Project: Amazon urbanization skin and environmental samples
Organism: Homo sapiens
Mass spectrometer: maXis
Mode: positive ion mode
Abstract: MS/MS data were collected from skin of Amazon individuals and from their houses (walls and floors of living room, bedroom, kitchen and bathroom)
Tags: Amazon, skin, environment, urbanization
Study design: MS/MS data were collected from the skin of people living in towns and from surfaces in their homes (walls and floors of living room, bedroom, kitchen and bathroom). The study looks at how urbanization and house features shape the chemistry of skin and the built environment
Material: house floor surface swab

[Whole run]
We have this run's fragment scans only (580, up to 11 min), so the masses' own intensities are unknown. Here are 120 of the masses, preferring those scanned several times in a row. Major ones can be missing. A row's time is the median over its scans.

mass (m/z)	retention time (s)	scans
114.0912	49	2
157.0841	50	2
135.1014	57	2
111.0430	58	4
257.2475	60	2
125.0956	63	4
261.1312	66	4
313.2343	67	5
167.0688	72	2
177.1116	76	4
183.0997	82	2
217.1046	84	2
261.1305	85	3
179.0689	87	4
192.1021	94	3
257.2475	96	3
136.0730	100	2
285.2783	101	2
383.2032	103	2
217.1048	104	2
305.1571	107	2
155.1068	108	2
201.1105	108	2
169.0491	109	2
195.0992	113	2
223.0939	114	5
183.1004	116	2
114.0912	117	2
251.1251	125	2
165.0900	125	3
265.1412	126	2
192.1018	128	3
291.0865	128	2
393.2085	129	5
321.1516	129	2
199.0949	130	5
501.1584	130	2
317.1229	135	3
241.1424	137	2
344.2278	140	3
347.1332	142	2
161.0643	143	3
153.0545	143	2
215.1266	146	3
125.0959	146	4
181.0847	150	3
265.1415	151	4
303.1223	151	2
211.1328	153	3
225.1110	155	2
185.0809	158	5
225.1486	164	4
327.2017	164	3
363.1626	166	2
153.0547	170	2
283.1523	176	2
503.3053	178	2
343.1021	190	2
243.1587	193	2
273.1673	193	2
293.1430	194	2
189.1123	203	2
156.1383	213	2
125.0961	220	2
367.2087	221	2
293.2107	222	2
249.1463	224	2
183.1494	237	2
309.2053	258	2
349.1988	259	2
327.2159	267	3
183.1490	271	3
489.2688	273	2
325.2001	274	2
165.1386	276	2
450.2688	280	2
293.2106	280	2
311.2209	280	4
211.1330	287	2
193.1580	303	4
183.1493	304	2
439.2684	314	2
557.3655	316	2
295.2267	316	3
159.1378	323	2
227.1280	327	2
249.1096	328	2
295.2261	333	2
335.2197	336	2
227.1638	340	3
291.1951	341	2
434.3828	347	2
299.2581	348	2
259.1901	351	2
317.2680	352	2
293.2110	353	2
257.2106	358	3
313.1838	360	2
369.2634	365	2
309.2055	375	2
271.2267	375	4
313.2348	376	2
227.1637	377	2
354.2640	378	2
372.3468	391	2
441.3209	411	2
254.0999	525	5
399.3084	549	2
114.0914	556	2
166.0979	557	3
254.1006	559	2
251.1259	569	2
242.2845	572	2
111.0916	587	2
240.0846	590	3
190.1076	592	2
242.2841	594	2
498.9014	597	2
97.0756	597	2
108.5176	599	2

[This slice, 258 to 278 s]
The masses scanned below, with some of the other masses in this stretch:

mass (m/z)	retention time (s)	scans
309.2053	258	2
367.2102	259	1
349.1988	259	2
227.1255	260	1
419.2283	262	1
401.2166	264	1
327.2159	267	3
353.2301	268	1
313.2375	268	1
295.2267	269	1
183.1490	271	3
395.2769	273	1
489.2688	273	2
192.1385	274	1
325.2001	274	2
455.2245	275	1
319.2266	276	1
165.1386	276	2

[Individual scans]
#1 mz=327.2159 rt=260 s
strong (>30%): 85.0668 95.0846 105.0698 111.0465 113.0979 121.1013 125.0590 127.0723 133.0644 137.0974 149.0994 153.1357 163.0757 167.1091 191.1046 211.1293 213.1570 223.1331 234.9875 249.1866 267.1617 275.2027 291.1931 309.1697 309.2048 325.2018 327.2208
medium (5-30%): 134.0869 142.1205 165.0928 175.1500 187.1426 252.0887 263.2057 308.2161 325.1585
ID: Tentative composition C18H31O5+. Some main peaks are unassigned, so the spectrum may be mixed.

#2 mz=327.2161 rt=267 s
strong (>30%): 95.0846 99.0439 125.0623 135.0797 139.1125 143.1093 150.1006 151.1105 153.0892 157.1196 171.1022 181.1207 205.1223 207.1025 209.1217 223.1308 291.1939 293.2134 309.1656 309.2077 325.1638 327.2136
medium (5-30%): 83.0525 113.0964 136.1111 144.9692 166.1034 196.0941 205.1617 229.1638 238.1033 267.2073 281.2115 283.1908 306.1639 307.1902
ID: Tentative composition C18H31O5+.

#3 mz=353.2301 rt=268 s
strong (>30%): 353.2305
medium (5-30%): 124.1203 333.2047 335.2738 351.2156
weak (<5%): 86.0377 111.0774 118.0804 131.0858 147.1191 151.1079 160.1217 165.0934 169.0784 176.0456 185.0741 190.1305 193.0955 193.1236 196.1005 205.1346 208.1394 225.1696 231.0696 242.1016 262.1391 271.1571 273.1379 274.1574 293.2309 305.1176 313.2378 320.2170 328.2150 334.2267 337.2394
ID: Tentative composition C20H33O5+. This spectrum alone may not be enough to confirm it.

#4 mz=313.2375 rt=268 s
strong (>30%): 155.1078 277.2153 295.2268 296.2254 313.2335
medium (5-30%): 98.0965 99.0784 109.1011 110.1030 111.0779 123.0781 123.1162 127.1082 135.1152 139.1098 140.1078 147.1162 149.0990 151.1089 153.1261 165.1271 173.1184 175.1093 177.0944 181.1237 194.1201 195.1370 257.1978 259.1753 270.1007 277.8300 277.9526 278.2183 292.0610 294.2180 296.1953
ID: Ion C18H33O4+, likely [M+H]+ of C18H32O4; structure open.

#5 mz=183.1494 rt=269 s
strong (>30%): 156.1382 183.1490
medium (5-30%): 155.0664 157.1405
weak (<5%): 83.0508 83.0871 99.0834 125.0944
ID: Ion C10H19N2O+, likely [M+H]+ of C10H18N2O; structure open. This scan alone may not settle the call. (p = 0.74).
Assigned peaks:
- 156.1382 C9H18NO+ (HCN lost)
- 183.1490 precursor

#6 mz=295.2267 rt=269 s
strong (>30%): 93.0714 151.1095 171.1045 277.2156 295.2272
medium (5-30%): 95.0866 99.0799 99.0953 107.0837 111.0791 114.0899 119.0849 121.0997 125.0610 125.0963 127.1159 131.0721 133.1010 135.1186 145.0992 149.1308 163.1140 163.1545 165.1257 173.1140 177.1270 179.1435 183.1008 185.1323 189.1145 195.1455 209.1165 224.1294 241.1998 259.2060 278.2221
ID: The ion is C18H31O3+.

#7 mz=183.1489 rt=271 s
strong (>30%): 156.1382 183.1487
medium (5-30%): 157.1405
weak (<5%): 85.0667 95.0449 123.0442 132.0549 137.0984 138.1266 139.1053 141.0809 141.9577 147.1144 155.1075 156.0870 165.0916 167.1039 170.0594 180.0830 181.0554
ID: Ion C10H19N2O+, likely [M+H]+ of C10H18N2O; structure open. This scan alone may not settle the call. (p = 0.72).
Assigned peaks:
- 156.1382 C9H18NO+ (HCN lost)
- 183.1487 precursor

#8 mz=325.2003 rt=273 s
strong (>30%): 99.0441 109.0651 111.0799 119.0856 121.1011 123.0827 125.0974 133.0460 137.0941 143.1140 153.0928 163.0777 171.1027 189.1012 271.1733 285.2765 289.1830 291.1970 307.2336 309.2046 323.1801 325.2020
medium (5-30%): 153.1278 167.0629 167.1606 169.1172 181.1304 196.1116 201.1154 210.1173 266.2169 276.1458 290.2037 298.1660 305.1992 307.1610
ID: Tentative composition C18H29O5+. This scan alone may not settle the call. Some main peaks are unassigned, so the spectrum may be mixed.

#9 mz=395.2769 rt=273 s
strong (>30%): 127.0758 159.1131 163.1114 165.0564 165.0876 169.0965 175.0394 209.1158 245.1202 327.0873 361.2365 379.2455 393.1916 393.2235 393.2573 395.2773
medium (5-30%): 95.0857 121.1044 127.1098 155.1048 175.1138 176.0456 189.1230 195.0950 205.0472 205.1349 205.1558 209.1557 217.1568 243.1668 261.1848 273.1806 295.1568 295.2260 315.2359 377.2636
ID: Tentative composition C23H39O5+. This scan alone may not settle the call. Some main peaks are unassigned, so the spectrum may be mixed.

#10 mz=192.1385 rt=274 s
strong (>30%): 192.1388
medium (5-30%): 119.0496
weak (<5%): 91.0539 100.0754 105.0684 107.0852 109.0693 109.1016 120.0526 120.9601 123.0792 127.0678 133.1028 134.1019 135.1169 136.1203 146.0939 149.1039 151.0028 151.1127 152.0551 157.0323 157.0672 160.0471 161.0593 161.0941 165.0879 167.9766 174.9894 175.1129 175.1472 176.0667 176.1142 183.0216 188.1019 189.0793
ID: Ion C12H18NO+, likely [M+H]+ of C12H17NO; structure open. (p = 0.97).
Structure candidates for C12H17NO [M+H]+, most likely first:
- DEET, CCN(CC)C(=O)c1cccc(C)c1: 32%
- N,N-diethyl-2-methylbenzamide, CCN(CC)C(=O)c1ccccc1C: 6%
- other: 62%
Assigned peaks:
- 91.0539 C7H7+ (C5H11NO lost)
- 100.0754 C5H10NO+ (C7H8 lost)
- 107.0852 C8H11+ (C4H7NO lost)
- 109.1016 C8H13+ (C4H5NO lost)
- 119.0496 C8H7O+ (C4H11N lost)
- 135.1169 C10H15+ (C2H3NO lost)
- 151.1127 C10H15O+ (C2H3N lost)
- 175.1129 C12H15O+ (NH3 lost)
- 192.1388 precursor

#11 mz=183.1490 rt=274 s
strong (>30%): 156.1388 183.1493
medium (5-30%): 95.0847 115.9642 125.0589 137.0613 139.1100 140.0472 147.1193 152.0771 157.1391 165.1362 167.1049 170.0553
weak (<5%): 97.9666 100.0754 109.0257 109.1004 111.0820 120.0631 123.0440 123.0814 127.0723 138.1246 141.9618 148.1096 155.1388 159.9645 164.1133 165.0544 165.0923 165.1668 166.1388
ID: Ion C10H19N2O+, likely [M+H]+ of C10H18N2O; structure open. (p = 0.77).
Assigned peaks:
- 95.0847 C7H11+ (C3H8N2O lost)
- 100.0754 C5H10NO+ (C5H9N lost)
- 109.1004 C8H13+ (C2H6N2O lost)
- 156.1388 C9H18NO+ (HCN lost)
- 183.1493 precursor

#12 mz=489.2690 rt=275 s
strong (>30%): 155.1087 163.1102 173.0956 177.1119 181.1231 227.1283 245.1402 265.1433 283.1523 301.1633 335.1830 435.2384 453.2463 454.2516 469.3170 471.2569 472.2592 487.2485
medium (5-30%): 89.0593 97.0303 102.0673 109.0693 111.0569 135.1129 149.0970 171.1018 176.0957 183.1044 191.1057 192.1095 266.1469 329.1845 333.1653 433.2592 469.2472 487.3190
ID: Precursor loses H2O to 471.2569, 2 H2O to 453.2463, 3 H2O to 435.2384. By mass alone: 149.0970 C10H13O+, 89.0593 C4H9O2+. Ranked ion formulas (unconfirmed): C22H42NaO10+ 0.34.

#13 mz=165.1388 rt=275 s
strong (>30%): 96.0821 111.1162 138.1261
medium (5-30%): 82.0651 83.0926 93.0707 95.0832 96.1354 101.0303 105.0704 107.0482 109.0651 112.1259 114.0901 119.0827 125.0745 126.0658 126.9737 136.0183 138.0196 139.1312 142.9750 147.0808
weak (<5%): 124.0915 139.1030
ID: Ion C10H17N2+, likely [M+H]+ of C10H16N2; structure open. Some main peaks are unassigned, so the spectrum may be mixed.

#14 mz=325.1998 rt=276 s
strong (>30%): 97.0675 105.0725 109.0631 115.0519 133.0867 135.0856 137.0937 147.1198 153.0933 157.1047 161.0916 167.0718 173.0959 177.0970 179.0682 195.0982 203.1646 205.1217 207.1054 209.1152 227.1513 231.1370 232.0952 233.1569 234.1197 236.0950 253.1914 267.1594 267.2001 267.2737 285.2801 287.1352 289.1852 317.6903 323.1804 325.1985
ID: Tentative composition C18H29O5+. This scan alone may not settle the call. Some main peaks are unassigned, so the spectrum may be mixed.

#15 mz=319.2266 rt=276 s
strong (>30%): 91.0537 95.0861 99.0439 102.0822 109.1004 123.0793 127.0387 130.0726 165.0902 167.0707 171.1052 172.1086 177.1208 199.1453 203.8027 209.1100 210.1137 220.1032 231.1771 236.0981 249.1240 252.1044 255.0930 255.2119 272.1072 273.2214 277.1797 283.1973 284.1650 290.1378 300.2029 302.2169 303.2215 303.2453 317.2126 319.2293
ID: Ion C20H31O3+, likely [M+H]+ of C20H30O3; structure open. Some main peaks are unassigned, so the spectrum may be mixed.

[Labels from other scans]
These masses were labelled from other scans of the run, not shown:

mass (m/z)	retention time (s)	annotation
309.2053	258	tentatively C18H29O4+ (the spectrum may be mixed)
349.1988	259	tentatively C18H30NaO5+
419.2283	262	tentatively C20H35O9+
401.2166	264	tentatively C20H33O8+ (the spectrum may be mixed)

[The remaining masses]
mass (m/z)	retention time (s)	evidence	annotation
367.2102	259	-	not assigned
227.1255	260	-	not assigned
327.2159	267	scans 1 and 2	tentatively C18H31O5+ (the spectrum may be mixed)
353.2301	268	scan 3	tentatively C20H33O5+
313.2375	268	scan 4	probably C18H32O4 [M+H]+
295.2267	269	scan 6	probably C18H31O3+
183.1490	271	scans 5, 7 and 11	probably C10H18N2O [M+H]+
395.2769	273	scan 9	tentatively C23H39O5+ (the spectrum may be mixed)
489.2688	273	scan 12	not assigned
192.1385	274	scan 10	probably C12H17NO [M+H]+
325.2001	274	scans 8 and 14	tentatively C18H29O5+ (the spectrum may be mixed)
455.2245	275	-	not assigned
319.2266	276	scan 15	probably C20H30O3 [M+H]+ (the spectrum may be mixed)
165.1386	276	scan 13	probably C10H16N2 [M+H]+ (the spectrum may be mixed)